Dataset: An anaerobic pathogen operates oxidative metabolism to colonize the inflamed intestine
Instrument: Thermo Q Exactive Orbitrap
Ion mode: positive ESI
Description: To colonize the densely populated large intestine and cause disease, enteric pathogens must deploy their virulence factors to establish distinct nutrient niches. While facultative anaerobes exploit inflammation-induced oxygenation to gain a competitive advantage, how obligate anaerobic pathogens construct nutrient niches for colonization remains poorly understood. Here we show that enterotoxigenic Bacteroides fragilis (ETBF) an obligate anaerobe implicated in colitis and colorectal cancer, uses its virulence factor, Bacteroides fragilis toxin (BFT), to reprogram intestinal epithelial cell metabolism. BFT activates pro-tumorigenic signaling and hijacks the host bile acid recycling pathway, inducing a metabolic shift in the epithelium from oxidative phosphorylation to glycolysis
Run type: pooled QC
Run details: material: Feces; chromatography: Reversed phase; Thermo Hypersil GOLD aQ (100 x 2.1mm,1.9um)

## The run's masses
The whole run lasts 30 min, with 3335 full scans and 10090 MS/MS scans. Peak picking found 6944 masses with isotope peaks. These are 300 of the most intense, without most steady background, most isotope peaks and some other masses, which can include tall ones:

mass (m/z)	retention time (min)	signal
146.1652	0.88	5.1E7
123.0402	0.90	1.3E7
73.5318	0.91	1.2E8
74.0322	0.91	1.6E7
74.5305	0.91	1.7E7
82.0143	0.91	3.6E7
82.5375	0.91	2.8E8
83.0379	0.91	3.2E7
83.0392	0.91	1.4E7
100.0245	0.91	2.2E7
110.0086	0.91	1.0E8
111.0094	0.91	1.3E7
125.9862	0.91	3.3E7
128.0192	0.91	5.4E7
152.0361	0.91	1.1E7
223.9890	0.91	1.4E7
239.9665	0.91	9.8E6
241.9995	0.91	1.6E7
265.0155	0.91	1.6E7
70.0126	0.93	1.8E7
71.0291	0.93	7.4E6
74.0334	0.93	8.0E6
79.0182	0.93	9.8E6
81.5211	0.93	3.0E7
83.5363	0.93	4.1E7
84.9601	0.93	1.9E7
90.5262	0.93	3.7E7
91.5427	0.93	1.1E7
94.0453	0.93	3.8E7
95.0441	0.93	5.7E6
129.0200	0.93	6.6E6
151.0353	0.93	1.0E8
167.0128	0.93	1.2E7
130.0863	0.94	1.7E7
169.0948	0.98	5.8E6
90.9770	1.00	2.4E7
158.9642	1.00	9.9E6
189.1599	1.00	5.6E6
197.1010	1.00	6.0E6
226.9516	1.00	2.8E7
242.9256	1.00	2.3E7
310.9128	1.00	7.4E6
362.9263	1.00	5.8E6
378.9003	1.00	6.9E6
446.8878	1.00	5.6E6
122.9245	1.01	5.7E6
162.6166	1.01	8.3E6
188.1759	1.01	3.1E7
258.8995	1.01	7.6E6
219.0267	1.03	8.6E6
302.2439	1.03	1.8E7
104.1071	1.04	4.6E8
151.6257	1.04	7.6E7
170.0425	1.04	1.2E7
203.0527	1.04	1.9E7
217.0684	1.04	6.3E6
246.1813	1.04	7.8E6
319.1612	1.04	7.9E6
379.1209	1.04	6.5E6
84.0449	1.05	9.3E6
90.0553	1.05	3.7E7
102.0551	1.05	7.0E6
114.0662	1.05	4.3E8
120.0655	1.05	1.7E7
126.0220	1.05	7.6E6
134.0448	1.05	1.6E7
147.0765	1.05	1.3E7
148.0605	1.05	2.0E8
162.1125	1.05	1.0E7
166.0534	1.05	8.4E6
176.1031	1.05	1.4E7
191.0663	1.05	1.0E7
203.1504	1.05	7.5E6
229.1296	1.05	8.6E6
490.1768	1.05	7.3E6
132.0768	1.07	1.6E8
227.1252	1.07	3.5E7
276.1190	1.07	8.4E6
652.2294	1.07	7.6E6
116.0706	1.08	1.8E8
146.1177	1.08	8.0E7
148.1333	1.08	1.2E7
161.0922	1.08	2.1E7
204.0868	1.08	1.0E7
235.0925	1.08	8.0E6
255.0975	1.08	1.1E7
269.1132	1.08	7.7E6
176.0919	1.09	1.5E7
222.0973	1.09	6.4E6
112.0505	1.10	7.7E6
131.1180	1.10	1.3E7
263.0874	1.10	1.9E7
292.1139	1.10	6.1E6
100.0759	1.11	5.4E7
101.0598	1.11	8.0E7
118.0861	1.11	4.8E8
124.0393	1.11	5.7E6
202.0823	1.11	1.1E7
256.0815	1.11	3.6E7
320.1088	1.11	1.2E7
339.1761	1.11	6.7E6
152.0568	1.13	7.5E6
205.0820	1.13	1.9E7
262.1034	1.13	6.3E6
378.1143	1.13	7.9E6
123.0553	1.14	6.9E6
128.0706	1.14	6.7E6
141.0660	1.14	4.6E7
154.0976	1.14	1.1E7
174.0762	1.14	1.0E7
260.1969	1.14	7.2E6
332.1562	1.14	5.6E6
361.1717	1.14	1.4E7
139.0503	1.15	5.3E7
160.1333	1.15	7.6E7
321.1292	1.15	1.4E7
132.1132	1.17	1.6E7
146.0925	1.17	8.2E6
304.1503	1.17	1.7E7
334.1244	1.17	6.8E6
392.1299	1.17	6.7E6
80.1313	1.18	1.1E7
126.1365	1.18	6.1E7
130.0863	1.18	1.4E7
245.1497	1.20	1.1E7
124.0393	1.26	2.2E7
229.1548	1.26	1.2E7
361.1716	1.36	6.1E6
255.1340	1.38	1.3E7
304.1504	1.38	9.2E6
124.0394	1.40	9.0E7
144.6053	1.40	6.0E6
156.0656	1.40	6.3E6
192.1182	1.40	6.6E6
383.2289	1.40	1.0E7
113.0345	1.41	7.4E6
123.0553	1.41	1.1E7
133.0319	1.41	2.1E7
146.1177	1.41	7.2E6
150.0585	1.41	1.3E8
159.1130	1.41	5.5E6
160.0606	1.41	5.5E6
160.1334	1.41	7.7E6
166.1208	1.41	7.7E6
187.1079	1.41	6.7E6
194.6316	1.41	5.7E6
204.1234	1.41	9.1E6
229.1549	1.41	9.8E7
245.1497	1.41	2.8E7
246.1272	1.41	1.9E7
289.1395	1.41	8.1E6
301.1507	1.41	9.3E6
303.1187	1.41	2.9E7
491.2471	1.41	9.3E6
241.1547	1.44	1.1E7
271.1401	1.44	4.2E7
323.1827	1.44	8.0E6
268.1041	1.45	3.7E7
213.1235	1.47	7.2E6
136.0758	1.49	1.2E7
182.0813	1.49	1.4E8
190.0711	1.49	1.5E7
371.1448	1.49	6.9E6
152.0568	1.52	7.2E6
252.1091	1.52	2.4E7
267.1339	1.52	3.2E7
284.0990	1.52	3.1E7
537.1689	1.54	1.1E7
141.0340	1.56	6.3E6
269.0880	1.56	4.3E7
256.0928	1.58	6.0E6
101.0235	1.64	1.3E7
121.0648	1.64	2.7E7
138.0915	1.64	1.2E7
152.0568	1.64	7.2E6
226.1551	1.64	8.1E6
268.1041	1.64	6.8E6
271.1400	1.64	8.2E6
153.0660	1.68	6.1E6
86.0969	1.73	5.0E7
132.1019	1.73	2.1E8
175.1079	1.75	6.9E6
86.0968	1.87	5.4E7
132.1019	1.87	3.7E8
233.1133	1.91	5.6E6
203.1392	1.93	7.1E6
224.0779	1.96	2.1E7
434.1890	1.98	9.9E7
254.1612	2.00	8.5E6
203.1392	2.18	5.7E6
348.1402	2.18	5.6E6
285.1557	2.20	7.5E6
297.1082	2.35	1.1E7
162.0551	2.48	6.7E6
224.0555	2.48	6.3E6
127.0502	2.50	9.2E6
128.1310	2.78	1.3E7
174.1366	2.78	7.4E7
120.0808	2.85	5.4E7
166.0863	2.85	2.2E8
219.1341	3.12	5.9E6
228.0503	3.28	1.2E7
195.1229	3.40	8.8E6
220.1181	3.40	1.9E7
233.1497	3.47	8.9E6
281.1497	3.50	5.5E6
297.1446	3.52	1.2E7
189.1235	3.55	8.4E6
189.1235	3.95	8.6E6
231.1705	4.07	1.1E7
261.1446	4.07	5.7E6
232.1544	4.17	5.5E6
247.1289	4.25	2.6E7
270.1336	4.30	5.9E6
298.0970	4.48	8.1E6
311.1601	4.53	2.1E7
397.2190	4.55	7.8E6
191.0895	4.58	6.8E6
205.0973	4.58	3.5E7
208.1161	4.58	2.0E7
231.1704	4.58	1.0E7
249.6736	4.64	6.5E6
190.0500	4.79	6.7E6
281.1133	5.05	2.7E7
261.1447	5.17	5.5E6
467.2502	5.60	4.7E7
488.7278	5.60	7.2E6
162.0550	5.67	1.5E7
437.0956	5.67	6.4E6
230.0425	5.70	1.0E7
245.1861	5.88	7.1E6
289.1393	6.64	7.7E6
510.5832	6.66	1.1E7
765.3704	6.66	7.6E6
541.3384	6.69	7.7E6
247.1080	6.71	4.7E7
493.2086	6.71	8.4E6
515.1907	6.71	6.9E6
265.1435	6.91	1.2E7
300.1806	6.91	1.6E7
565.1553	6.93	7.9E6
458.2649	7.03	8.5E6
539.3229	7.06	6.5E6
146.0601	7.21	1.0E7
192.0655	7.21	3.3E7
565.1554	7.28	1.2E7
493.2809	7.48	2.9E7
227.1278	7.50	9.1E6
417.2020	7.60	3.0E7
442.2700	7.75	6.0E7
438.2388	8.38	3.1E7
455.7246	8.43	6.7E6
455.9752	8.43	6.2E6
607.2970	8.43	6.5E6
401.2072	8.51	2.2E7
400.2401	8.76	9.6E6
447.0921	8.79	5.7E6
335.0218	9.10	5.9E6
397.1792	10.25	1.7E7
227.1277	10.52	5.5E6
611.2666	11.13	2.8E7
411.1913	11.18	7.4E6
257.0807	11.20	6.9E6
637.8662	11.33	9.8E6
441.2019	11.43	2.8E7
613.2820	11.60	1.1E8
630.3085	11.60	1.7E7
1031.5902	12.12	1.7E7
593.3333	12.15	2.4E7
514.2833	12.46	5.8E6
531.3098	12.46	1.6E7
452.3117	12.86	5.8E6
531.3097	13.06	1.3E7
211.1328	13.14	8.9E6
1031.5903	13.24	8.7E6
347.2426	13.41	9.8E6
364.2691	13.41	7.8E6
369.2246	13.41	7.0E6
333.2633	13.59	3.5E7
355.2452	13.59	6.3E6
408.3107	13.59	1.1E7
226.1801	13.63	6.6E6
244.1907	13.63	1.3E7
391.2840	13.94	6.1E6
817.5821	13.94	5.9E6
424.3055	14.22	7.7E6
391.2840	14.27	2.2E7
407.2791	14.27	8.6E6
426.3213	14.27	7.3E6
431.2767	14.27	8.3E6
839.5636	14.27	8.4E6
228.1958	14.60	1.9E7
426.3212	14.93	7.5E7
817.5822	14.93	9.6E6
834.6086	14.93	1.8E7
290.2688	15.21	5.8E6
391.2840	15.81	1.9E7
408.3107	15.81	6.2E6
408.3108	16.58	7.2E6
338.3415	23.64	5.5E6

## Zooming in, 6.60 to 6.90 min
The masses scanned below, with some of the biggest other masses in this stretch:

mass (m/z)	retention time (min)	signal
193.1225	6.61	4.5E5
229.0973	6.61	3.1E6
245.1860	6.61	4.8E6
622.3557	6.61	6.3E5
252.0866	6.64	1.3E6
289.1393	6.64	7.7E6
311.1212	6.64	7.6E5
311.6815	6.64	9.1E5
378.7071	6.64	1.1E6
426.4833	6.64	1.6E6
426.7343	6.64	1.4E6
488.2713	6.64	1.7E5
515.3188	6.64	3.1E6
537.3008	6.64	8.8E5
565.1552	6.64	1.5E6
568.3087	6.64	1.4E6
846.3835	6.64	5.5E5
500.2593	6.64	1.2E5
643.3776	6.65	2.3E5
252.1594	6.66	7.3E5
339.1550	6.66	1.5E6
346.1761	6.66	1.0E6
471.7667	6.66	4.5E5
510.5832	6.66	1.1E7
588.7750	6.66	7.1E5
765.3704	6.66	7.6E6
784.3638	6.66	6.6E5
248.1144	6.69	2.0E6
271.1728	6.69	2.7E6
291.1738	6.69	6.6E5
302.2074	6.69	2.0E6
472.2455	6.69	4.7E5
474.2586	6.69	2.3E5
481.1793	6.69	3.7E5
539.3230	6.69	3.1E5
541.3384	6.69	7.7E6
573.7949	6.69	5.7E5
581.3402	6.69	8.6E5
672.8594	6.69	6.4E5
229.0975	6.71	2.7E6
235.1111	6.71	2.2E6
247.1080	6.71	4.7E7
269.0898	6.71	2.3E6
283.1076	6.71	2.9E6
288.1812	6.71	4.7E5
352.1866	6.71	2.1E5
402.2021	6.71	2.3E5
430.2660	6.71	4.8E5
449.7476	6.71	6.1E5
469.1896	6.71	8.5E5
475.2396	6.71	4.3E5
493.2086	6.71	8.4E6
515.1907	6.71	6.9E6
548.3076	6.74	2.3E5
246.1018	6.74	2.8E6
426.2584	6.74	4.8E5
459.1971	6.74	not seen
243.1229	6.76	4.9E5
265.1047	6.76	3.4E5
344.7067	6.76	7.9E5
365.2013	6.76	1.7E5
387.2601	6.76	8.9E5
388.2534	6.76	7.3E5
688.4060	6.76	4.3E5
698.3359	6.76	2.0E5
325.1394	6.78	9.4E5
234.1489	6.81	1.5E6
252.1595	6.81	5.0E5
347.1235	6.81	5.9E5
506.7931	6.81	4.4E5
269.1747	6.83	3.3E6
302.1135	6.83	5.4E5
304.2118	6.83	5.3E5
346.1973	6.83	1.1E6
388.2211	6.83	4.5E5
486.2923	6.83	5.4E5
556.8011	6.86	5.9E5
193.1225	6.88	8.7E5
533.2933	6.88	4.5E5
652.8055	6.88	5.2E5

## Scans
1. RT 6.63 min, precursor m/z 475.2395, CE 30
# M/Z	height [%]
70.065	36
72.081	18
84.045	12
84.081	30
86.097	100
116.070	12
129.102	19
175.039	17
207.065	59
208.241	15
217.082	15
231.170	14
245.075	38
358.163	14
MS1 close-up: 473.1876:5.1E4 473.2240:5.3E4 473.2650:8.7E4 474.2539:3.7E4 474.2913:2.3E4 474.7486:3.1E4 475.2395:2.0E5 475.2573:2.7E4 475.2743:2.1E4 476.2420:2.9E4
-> Ion C20H35N4O9+, likely [M+H]+ of C20H34N4O9; structure open. A better scan would help confirm this.
Peak formulas, by exact mass: 70.065 = C4H8N+ | 72.081 = C4H10N+ | 84.045 = C4H6NO+ | 84.081 = C5H10N+ | 86.097 = C5H12N+ | 116.070 = C5H10NO2+ | 129.102 = C6H13N2O+ | 175.039 = C10H7O3+ | 207.065 = C11H11O4+ | 217.082 = C8H13N2O5+ | 231.170 = C11H23N2O3+

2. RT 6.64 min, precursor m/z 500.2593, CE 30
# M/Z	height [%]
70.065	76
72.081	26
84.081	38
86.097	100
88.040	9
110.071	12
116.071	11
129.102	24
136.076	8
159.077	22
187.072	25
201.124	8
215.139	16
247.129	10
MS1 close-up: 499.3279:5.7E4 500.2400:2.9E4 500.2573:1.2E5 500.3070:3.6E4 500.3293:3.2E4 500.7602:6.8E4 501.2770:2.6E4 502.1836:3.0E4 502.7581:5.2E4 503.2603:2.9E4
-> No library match. No formula scored well. Small ions: 159.077 C6H11N2O3+, 136.076 C8H10NO+, 129.102 C6H13N2O+, 116.071 C5H10NO2+, 110.071 C5H8N3+, 88.040 C3H6NO2+, 86.097 C5H12N+, 84.081 C5H10N+, 72.081 C4H10N+, 70.065 C4H8N+. Often a marker: 86.097 (leucine or isoleucine immonium), 84.081 (lysine or pipecolate immonium), 70.065 (proline immonium); isomers are possible. The spectrum may be mixed.

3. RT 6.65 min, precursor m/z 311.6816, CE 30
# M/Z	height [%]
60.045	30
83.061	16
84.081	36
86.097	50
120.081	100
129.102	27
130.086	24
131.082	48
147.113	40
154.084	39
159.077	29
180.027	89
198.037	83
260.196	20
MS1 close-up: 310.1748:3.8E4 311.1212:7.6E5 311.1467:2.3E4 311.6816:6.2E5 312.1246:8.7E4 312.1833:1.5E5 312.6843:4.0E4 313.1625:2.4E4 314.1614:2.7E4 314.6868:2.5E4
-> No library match. No formula scored well. Small ions: 86.097 C5H12N+, 84.081 C5H10N+, 83.061 C4H7N2+, 60.045 C2H6NO+. Often a marker: 86.097 (leucine or isoleucine immonium), 84.081 (lysine or pipecolate immonium); isomers are possible. The spectrum may be mixed.

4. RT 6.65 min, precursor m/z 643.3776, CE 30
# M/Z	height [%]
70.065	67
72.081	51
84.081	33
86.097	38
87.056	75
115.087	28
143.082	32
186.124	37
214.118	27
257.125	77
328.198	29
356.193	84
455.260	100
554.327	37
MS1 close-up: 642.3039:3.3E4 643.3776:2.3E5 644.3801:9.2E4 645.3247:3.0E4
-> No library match. No formula scored well. Small ions: 143.082 C6H11N2O2+, 115.087 C5H11N2O+, 87.056 C3H7N2O+, 86.097 C5H12N+, 84.081 C5H10N+, 72.081 C4H10N+, 70.065 C4H8N+. Often a marker: 86.097 (leucine or isoleucine immonium), 84.081 (lysine or pipecolate immonium), 70.065 (proline immonium); isomers are possible.

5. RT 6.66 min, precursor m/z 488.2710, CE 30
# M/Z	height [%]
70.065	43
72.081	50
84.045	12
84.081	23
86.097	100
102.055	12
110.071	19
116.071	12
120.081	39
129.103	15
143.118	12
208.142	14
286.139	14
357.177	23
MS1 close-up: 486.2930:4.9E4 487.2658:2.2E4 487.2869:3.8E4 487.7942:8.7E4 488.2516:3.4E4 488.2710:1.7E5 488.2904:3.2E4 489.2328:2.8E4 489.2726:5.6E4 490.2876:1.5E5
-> Best ion formula, uncertain: C21H38N5O8+. The call may need more than this one scan.
Peak formulas, by exact mass: 70.065 = C4H8N+ | 72.081 = C4H10N+ | 84.045 = C4H6NO+ | 84.081 = C5H10N+ | 86.097 = C5H12N+ | 102.055 = C4H8NO2+ | 110.071 = C5H8N3+ | 116.071 = C5H10NO2+ | 120.081 = C8H10N+ | 129.103 = C6H13N2O+ | 143.118 = C7H15N2O+ | 286.139 = C12H20N3O5+ | 357.177 = C15H25N4O6+

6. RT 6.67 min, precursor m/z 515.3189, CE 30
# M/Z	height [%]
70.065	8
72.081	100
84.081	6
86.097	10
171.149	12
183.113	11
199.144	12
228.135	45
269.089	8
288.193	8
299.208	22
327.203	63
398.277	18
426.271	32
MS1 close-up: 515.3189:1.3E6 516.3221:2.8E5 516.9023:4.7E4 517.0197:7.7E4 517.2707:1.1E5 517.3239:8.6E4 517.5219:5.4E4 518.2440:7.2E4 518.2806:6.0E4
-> Ion C23H43N6O7+, likely [M+H]+ of C23H42N6O7; structure open.
Peak formulas, by exact mass: 70.065 = C4H8N+ | 72.081 = C4H10N+ | 84.081 = C5H10N+ | 86.097 = C5H12N+ | 171.149 = C9H19N2O+ | 183.113 = C9H15N2O2+ | 199.144 = C10H19N2O2+ | 228.135 = C10H18N3O3+ | 288.193 = C13H26N3O4+ | 299.208 = C14H27N4O3+ | 327.203 = C15H27N4O4+ | 398.277 = C19H36N5O4+ | 426.271 = C20H36N5O5+ (loss of C3H7NO2)
Structure candidates for C23H42N6O7 [M+H]+, most likely first: CC(NC(=O)C(NC(=O)C(C)NC(=O)CNC(=O)C(NC(=O)C(N)C(C)C)C(C)C)C(C)C)C(=O)O (in silico) (0.13) | other (0.87)

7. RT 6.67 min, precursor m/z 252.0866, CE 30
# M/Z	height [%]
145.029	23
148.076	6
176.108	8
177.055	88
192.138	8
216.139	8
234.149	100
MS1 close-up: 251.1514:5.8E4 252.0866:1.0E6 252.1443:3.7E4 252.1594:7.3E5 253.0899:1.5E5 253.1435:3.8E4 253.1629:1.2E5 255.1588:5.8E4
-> Ion formula C12H14NO5+; adduct and structure open.
Peak formulas, by exact mass: 145.029 = C9H5O2+ | 148.076 = C9H10NO+ | 177.055 = C10H9O3+ (loss of C2H5NO2)

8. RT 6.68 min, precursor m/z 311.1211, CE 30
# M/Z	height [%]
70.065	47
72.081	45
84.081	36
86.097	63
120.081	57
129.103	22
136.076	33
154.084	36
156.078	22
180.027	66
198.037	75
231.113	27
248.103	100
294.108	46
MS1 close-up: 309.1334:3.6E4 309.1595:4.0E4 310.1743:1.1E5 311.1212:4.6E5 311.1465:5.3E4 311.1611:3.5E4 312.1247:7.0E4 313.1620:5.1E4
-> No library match. Candidate ion formulas, none certain: C12H20N2NaO6+, score 0.15. Small ions: 136.076 C8H10NO+, 129.103 C6H13N2O+, 120.081 C8H10N+, 86.097 C5H12N+, 84.081 C5H10N+, 72.081 C4H10N+, 70.065 C4H8N+. Often a marker: 136.076 (tyrosine immonium), 120.081 (phenylalanine immonium), 86.097 (leucine or isoleucine immonium); isomers are possible.

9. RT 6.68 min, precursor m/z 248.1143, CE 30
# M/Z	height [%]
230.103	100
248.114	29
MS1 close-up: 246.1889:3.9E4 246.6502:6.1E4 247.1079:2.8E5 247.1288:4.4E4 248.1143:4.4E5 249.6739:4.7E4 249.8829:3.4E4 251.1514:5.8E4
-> Best ion formula, uncertain: C11H14N5O2+.
Peak formulas, by exact mass: 230.103 = C11H12N5O+ (loss of H2O) | 248.114 = precursor

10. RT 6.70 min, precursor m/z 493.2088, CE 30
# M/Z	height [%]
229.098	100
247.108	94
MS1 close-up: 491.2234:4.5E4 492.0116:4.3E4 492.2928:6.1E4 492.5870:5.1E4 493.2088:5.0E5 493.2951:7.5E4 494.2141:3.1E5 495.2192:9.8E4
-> Best ion formula, uncertain: C26H29N4O6+. A better scan would help confirm this.
Peak formulas, by exact mass: 229.098 = C13H13N2O2+ | 247.108 = C13H15N2O3+

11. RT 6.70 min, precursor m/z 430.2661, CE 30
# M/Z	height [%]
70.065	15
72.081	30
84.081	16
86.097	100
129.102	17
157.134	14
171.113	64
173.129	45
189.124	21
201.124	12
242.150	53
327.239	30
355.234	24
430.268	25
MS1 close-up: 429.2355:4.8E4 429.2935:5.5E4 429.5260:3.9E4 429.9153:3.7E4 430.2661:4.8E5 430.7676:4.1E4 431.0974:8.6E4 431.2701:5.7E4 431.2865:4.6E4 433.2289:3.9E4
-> Ion C19H36N5O6+, likely [M+H]+ of C19H35N5O6; structure open. Likely class: Polypeptides.
Peak formulas, by exact mass: 70.065 = C4H8N+ | 72.081 = C4H10N+ | 84.081 = C5H10N+ | 86.097 = C5H12N+ | 129.102 = C6H13N2O+ | 157.134 = C8H17N2O+ | 171.113 = C8H15N2O2+ | 173.129 = C8H17N2O2+ | 189.124 = C8H17N2O3+ | 201.124 = C9H17N2O3+ | 242.150 = C11H20N3O3+ | 327.239 = C16H31N4O3+ | 355.234 = C17H31N4O4+ (loss of C2H5NO2) | 430.268 = precursor

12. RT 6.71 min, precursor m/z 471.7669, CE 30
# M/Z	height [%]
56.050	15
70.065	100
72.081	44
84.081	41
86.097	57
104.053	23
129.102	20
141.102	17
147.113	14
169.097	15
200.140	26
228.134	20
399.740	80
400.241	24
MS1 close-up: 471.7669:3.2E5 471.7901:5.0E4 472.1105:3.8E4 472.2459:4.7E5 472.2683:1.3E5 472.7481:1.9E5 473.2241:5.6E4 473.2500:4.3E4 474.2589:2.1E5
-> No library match. No formula scored well. Small ions: 169.097 C8H13N2O2+, 147.113 C6H15N2O2+, 141.102 C7H13N2O+, 129.102 C6H13N2O+, 86.097 C5H12N+, 84.081 C5H10N+, 72.081 C4H10N+, 70.065 C4H8N+, 56.050 C3H6N+. Often a marker: 86.097 (leucine or isoleucine immonium), 84.081 (lysine or pipecolate immonium), 70.065 (proline immonium); isomers are possible. The spectrum may be mixed.

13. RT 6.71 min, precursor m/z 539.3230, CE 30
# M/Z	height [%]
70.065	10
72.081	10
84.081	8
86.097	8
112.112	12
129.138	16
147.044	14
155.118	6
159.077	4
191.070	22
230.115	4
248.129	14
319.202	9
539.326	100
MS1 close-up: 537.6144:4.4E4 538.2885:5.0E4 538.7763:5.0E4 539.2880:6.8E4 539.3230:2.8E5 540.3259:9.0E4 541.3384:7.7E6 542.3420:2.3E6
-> Ion C30H43N4O5+, likely [M+H]+ of C30H42N4O5; structure open.
Peak formulas, by exact mass: 70.065 = C4H8N+ | 72.081 = C4H10N+ | 84.081 = C5H10N+ | 86.097 = C5H12N+ | 112.112 = C7H14N+ | 129.138 = C7H17N2+ | 147.044 = C9H7O2+ | 155.118 = C8H15N2O+ | 159.077 = C6H11N2O3+ | 191.070 = C11H11O3+ | 230.115 = C9H16N3O4+ | 248.129 = C14H18NO3+ | 319.202 = C18H27N2O3+ | 539.326 = precursor
Structure candidates for C30H42N4O5 [M+H]+, most likely first: COc1ccc(C=CC(=O)N2CCCCNCCCNC(c3ccc(O)cc3)CC(=O)NCCC2)cc1OC (in silico) (0.11) | other (0.89)

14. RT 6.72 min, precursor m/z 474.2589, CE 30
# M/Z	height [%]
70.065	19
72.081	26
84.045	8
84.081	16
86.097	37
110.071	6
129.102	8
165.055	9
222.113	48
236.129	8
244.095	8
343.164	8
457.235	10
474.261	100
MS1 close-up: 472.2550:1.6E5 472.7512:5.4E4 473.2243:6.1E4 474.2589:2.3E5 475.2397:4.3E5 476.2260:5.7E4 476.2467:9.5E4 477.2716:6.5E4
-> [M+H]+ of C25H35N3O6; probably Di-dihydrocaffeoyl spermidine, O=C(CCc1ccc(O)c(O)c1)NCCCCNCCCNC(=O)CCc1ccc(O)c(O)c1 or a near isomer.
Peak formulas, by exact mass: 70.065 = C4H8N+ | 72.081 = C4H10N+ | 84.045 = C4H6NO+ | 84.081 = C5H10N+ | 86.097 = C5H12N+ | 110.071 = C5H8N3+ | 129.102 = C6H13N2O+ | 165.055 = C9H9O3+ | 222.113 = C12H16NO3+ | 236.129 = C13H18NO3+ | 244.095 = C11H16O6+• | 343.164 = C19H23N2O4+ | 457.235 = C25H33N2O6+ (loss of NH3) | 474.261 = precursor
Structure candidates for C25H35N3O6 [M+H]+, most likely first: Di-dihydrocaffeoyl spermidine, O=C(CCc1ccc(O)c(O)c1)NCCCCNCCCNC(=O)CCc1ccc(O)c(O)c1 (0.49) | NCCCNCCCCN(C(=O)CCc1ccc(O)c(O)c1)C(=O)CCc1ccc(O)c(O)c1 (0.05) | NCCCCN(CCCNC(=O)CCc1ccc(O)c(O)c1)C(=O)CCc1ccc(O)c(O)c1 (0.04) | NCCCN(CCCCNC(=O)CCc1ccc(O)c(O)c1)C(=O)CCc1ccc(O)c(O)c1 (0.03) | other (0.39)

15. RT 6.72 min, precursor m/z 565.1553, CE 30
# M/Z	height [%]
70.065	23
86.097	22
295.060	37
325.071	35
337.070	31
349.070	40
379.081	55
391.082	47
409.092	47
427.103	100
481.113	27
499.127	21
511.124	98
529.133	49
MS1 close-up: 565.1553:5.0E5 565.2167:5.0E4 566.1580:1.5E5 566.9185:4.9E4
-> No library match. No formula scored well. Losses from the precursor: 2 H2O to 529.133, 3 H2O to 511.124. Small ions: 86.097 C5H12N+, 70.065 C4H8N+. Often a marker: 86.097 (leucine or isoleucine immonium), 70.065 (proline immonium); isomers are possible.

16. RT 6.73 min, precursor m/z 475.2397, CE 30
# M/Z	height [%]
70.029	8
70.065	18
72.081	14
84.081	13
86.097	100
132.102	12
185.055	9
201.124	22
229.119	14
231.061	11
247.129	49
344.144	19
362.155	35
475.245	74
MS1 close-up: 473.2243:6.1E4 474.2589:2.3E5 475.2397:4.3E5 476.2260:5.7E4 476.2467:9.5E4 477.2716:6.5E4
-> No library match. Candidate ion formulas, none certain: C20H35N4O9+, score 0.54. Top candidate: [M+H]+ of C20H34N4O9. If C20H35N4O9+: assigned ions: 362.155 C14H24N3O8+, 344.144 C14H22N3O7+, 247.129 C10H19N2O5+, 231.061 C8H11N2O6+, 229.119 C10H17N2O4+, 201.124 C9H17N2O3+, 185.055 C7H9N2O4+, 132.102 C6H14NO2+, 86.097 C5H12N+, 84.081 C5H10N+, 72.081 C4H10N+, 70.065 C4H8N+, 70.029 C3H4NO+.

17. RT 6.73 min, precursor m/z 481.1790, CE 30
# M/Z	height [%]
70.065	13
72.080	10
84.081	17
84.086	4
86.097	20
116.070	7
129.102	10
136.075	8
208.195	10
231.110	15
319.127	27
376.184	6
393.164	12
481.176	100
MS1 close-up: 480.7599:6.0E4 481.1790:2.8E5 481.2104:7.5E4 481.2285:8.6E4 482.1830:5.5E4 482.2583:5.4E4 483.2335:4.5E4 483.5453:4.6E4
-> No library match. No formula scored well. Losses from the precursor: C6H10O5 to 319.127. Small ions: 136.075 C8H10NO+, 86.097 C5H12N+, 84.081 C5H10N+, 72.080 C4H10N+, 70.065 C4H8N+. Often a marker: 136.075 (tyrosine immonium), 86.097 (leucine or isoleucine immonium), 84.081 (lysine or pipecolate immonium); isomers are possible.

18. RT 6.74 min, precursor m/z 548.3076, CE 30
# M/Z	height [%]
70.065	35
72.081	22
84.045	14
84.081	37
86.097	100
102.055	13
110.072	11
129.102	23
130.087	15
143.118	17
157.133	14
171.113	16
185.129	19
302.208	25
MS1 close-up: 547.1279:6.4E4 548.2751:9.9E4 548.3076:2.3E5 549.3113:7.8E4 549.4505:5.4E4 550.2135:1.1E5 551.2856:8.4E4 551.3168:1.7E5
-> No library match. Candidate ion formulas, none certain: C27H42N5O7+, score 0.18. Small ions: 171.113 C8H15N2O2+, 157.133 C8H17N2O+, 143.118 C7H15N2O+, 130.087 C6H12NO2+, 129.102 C6H13N2O+, 110.072 C5H8N3+, 102.055 C4H8NO2+, 86.097 C5H12N+, 84.081 C5H10N+, 84.045 C4H6NO+, 72.081 C4H10N+, 70.065 C4H8N+. Often a marker: 86.097 (leucine or isoleucine immonium), 84.081 (lysine or pipecolate immonium), 70.065 (proline immonium); isomers are possible.

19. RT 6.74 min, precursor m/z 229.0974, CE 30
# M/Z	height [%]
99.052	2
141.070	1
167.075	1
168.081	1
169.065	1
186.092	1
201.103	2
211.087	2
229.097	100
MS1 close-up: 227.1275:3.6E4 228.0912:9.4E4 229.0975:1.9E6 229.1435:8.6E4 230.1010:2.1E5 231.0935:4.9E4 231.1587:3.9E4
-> Elutes with scan 10, whose fragments include this mass, so it may be a piece broken off in the ion source. From this scan alone: Best ion formula, uncertain: C13H13N2O2+. A better scan would help confirm this.
Peak formulas, by exact mass: 141.070 = C11H9+ (loss of C2H4N2O2) | 168.081 = C12H10N+ (loss of CH3NO2) | 169.065 = C12H9O+ (loss of CH4N2O) | 186.092 = C12H12NO+ (loss of HNCO) | 201.103 = C12H13N2O+ (loss of CO) | 211.087 = C13H11N2O+ (loss of H2O) | 229.097 = precursor
Structure candidates for C13H12N2O2 [M+H]+, most likely first: CC1=NC(C(=O)O)Cc2c1[nH]c1ccccc21 (0.20) | other (0.80)

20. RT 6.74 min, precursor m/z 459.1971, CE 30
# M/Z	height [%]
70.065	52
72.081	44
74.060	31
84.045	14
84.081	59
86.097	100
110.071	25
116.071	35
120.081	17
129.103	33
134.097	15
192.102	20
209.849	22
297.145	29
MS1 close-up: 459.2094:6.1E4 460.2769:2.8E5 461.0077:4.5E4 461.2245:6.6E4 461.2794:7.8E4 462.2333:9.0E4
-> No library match. Candidate ion formulas, none certain: C21H27N6O6+, score 0.37; C20H31N2O10+, score 0.36. Losses from the precursor: C6H10O5 to 297.145. Small ions: 134.097 C9H12N+, 129.103 C6H13N2O+, 120.081 C8H10N+, 116.071 C5H10NO2+, 110.071 C5H8N3+, 86.097 C5H12N+, 84.081 C5H10N+, 74.060 C3H8NO+, 72.081 C4H10N+, 70.065 C4H8N+. Often a marker: 120.081 (phenylalanine immonium), 110.071 (histidine immonium), 86.097 (leucine or isoleucine immonium); isomers are possible.

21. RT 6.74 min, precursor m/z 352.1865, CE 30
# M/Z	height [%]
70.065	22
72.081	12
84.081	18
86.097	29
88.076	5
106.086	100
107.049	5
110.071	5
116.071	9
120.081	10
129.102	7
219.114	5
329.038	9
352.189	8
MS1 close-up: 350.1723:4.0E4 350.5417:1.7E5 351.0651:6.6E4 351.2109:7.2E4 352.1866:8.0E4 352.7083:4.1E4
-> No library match. Candidate ion formulas, none certain: C17H26N3O5+, score 0.81. Top candidate: [M+H]+ of C17H25N3O5. If C17H26N3O5+: assigned ions: 129.102 C6H13N2O+, 120.081 C8H10N+, 116.071 C5H10NO2+, 110.071 C5H8N3+, 107.049 C7H7O+, 106.086 C4H12NO2+, 88.076 C4H10NO+, 86.097 C5H12N+, 84.081 C5H10N+, 72.081 C4H10N+, 70.065 C4H8N+.

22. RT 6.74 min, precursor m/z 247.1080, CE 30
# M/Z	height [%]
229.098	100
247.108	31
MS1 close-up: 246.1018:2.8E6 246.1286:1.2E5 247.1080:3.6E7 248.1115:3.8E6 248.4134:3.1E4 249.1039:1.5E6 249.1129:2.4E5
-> Ion formula C13H15N2O3+; adduct and structure open. Possibly formed in the source.
Peak formulas, by exact mass: 229.098 = C13H13N2O2+ (loss of H2O) | 247.108 = precursor

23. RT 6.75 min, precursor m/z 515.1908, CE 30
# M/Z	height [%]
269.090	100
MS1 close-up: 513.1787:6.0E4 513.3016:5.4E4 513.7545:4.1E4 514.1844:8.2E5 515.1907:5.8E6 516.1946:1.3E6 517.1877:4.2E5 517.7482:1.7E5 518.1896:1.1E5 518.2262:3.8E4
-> Appears at about the same time as scan 22, and the two masses fit one molecule, C13H14N2O3, as [M+H]+ there and [2M+Na]+ here. So this ion is probably C26H28N4NaO6+.
Peak formulas, by exact mass: 269.090 = C13H14N2NaO3+

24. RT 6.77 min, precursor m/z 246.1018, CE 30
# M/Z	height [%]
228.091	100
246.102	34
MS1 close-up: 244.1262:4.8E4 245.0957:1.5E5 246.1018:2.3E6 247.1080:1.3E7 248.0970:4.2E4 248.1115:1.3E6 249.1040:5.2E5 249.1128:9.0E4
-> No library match. No formula scored well. Losses from the precursor: H2O to 228.091.

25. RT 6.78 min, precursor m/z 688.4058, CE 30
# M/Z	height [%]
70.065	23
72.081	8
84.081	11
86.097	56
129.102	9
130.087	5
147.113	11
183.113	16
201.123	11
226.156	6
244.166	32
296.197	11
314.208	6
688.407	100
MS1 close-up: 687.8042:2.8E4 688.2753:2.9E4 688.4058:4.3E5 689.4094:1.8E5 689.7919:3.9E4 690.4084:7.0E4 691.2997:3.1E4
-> Best ion formula, uncertain: C31H58N7O8S+.
Peak formulas, by exact mass: 70.065 = C4H8N+ | 72.081 = C4H10N+ | 84.081 = C5H10N+ | 86.097 = C5H12N+ | 129.102 = C6H13N2O+ | 130.087 = C6H12NO2+ | 147.113 = C6H15N2O2+ | 183.113 = C9H15N2O2+ | 201.123 = C9H17N2O3+ | 226.156 = C11H20N3O2+ | 244.166 = C11H22N3O3+ | 296.197 = C15H26N3O3+ | 688.407 = precursor
Structure candidates for C31H57N7O8S [M+H]+, most likely first: CCC(C)C(NC(=O)C(NC(=O)C(N)C(C)C)C(C)O)C(=O)NC(CCSC)C(=O)N1CCCC1C(=O)NC(CCCCN)C(=O)O (0.21) | other (0.79)

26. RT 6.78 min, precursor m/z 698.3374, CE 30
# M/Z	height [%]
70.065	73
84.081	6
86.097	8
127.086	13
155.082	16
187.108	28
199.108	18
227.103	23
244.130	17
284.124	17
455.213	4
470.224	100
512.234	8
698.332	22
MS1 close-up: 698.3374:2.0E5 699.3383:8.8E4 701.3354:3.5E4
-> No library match. No formula scored well. Small ions: 155.082 C7H11N2O2+, 127.086 C6H11N2O+, 86.097 C5H12N+, 84.081 C5H10N+, 70.065 C4H8N+. Often a marker: 70.065 (proline immonium); isomers are possible.

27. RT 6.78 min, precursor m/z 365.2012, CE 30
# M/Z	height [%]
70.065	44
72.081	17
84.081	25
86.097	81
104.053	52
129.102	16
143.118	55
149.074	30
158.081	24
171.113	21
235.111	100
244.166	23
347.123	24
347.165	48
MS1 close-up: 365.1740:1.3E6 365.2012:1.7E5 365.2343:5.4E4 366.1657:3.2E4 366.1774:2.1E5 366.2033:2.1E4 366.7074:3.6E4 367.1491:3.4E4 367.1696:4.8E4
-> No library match. No formula scored well. Small ions: 171.113 C8H15N2O2+, 158.081 C7H12NO3+, 143.118 C7H15N2O+, 129.102 C6H13N2O+, 86.097 C5H12N+, 84.081 C5H10N+, 72.081 C4H10N+, 70.065 C4H8N+. Often a marker: 86.097 (leucine or isoleucine immonium), 84.081 (lysine or pipecolate immonium), 70.065 (proline immonium); isomers are possible. The spectrum may be mixed.

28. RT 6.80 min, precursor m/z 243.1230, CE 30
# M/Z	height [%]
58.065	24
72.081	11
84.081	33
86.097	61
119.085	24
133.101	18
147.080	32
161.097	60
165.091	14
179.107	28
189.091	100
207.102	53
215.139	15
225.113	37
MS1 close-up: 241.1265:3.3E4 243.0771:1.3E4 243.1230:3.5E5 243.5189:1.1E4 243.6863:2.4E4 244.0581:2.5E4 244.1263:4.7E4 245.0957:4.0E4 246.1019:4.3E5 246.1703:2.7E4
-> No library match. No formula scored well. Losses from the precursor: H2O to 225.113, 2 H2O to 207.102, 3 H2O to 189.091, CH2O2 + H2O to 179.107. Small ions: 133.101 C10H13+, 119.085 C9H11+, 86.097 C5H12N+, 84.081 C5H10N+, 72.081 C4H10N+, 58.065 C3H8N+. Often a marker: 86.097 (leucine or isoleucine immonium), 84.081 (lysine or pipecolate immonium); isomers are possible.

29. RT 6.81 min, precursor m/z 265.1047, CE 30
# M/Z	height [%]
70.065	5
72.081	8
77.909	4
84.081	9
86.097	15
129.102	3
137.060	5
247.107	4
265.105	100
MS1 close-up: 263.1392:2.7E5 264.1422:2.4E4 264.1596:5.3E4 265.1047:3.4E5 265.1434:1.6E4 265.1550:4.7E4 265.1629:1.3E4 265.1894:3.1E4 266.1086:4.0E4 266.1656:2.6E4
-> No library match. No formula scored well. Small ions: 129.102 C6H13N2O+, 86.097 C5H12N+, 84.081 C5H10N+, 72.081 C4H10N+, 70.065 C4H8N+. Often a marker: 86.097 (leucine or isoleucine immonium), 84.081 (lysine or pipecolate immonium), 70.065 (proline immonium); isomers are possible.

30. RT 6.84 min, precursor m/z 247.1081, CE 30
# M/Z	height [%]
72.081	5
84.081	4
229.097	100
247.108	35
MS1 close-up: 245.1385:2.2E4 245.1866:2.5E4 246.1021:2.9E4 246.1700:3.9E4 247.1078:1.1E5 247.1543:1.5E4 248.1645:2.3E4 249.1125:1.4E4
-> Ion formula C13H15N2O3+; adduct and structure open.
Peak formulas, by exact mass: 72.081 = C4H10N+ | 84.081 = C5H10N+ | 229.097 = C13H13N2O2+ (loss of H2O) | 247.108 = precursor

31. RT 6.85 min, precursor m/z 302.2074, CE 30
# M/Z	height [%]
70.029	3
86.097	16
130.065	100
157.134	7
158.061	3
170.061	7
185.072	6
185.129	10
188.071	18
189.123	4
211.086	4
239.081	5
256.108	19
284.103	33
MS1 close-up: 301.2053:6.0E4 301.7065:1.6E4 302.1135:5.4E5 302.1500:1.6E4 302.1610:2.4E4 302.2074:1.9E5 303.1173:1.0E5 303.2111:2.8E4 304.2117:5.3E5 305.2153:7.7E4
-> Ion C14H28N3O4+, likely [M+H]+ of C14H27N3O4; structure open. A better scan would help confirm this. The spectrum may be mixed.
Peak formulas, by exact mass: 86.097 = C5H12N+ | 130.065 = C9H8N+ | 157.134 = C8H17N2O+ | 185.129 = C9H17N2O2+
Structure candidates for C14H27N3O4 [M+H]+, most likely first: Ala-Val-Ile, CCC(C)C(NC(=O)C(NC(=O)C(C)N)C(C)C)C(=O)O (0.16) | Ala-Val-Leu, CC(C)CC(NC(=O)C(NC(=O)C(C)N)C(C)C)C(=O)O (0.11) | other (0.73)

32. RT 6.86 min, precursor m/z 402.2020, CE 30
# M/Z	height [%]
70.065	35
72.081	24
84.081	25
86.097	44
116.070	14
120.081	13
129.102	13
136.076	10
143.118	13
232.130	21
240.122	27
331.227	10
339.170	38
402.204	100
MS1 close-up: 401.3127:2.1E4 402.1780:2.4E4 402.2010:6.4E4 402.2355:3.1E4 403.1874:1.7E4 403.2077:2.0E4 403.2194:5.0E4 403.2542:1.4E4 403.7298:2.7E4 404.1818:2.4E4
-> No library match. Candidate ion formulas, none certain: C21H28N3O5+, score 0.52. Top candidate: [M+H]+ of C21H27N3O5. If C21H28N3O5+: assigned product ions: 339.170 C20H23N2O3+, 240.122 C12H18NO4+, 232.130 C9H18N3O4+, 143.118 C7H15N2O+, 136.076 C8H10NO+, 129.102 C6H13N2O+, 120.081 C8H10N+, 116.070 C5H10NO2+, 86.097 C5H12N+, 84.081 C5H10N+, 72.081 C4H10N+, 70.065 C4H8N+.

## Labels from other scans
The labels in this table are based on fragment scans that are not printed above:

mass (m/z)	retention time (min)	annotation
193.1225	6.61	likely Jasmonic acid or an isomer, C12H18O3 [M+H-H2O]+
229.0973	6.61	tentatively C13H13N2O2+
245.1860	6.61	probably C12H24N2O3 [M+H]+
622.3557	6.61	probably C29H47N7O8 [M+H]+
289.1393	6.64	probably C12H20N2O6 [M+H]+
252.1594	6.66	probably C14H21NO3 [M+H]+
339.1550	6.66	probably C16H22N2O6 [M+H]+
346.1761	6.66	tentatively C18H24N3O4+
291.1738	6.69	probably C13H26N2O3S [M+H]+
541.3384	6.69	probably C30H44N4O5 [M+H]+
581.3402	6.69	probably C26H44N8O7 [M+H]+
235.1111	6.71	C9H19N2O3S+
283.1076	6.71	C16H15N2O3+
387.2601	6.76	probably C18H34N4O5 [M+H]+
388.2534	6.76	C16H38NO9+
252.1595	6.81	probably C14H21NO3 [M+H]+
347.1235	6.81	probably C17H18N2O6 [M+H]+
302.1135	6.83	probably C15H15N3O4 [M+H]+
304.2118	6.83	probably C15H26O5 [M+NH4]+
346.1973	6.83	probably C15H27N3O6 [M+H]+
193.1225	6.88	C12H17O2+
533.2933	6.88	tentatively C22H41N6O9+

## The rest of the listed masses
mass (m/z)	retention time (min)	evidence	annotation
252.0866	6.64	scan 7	C12H14NO5+
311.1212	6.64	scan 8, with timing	probably [M+Na]+ of the molecule that gives 289.1393 (C12H20N2O6)
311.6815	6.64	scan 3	unknown
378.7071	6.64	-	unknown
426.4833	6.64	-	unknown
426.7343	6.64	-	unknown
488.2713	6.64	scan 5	tentatively C21H38N5O8+
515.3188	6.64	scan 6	probably C23H42N6O7 [M+H]+
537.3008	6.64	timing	probably [M+Na]+ of the molecule that gives 515.3188 (C23H42N6O7)
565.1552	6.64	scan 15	unknown
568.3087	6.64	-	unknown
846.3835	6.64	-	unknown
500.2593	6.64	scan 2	unknown
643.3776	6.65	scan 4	unknown
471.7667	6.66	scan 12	unknown
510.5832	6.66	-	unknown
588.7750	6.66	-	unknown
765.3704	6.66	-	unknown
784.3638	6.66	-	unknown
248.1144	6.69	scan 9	tentatively C11H14N5O2+
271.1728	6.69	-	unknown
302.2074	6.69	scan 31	probably C14H27N3O4 [M+H]+ (the spectrum may be mixed)
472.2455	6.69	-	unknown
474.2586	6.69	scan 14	likely Di-dihydrocaffeoyl spermidine or an isomer, C25H35N3O6 [M+H]+
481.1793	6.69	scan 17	unknown
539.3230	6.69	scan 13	probably C30H42N4O5 [M+H]+
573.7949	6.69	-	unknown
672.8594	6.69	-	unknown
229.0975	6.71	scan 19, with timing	C13H13N2O2+, probably an in-source fragment of the molecule that gives 247.1080 (C13H14N2O3)
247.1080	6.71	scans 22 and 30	C13H15N2O3+, which with 269.0898, 493.2086, 515.1907 and 229.0975 fits [M+H]+ of C13H14N2O3
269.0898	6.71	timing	probably [M+Na]+ of the molecule that gives 247.1080 (C13H14N2O3)
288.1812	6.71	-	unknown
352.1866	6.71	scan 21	unknown
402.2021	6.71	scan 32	unknown
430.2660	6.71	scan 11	probably C19H35N5O6 [M+H]+
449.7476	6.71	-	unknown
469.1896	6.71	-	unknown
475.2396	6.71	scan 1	probably C20H34N4O9 [M+H]+
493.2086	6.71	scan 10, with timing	probably [2M+H]+ of the molecule that gives 247.1080 (C13H14N2O3)
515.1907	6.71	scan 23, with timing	probably [2M+Na]+ of the molecule that gives 247.1080 (C13H14N2O3)
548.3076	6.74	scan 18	unknown
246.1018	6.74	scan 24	unknown
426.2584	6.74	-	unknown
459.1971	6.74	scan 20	unknown
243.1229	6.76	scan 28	unknown
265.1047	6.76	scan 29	unknown
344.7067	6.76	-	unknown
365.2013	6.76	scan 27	unknown
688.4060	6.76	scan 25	tentatively C31H58N7O8S+
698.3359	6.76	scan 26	unknown
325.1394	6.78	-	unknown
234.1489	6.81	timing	probably [M+H-H2O]+ of the molecule that gives 252.1595 (C14H21NO3)
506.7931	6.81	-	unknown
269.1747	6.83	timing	probably [M+H-H2O]+ of the molecule that gives 304.2118 (C15H26O5)
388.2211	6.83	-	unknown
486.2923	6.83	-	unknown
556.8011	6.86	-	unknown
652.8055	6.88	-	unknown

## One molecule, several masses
- At 6.64 min, 2 masses probably come from one molecule, C23H42N6O7: 515.3188 [M+H]+ and 537.3008 [M+Na]+.
- At 6.64 min, 2 masses probably come from one molecule, C12H20N2O6: 289.1393 [M+H]+ and 311.1212 [M+Na]+.
- At 6.71 min, 5 masses probably come from one molecule, C13H14N2O3: 247.1080 [M+H]+, 269.0898 [M+Na]+, 493.2086 [2M+H]+, 515.1907 [2M+Na]+ and 229.0975 fragment.
- At 6.81 min, 2 masses probably come from one molecule, C14H21NO3: 252.1595 [M+H]+ and 234.1489 [M+H-H2O]+.
- At 6.83 min, 2 masses probably come from one molecule, C15H26O5: 304.2118 [M+NH4]+ and 269.1747 [M+H-H2O]+.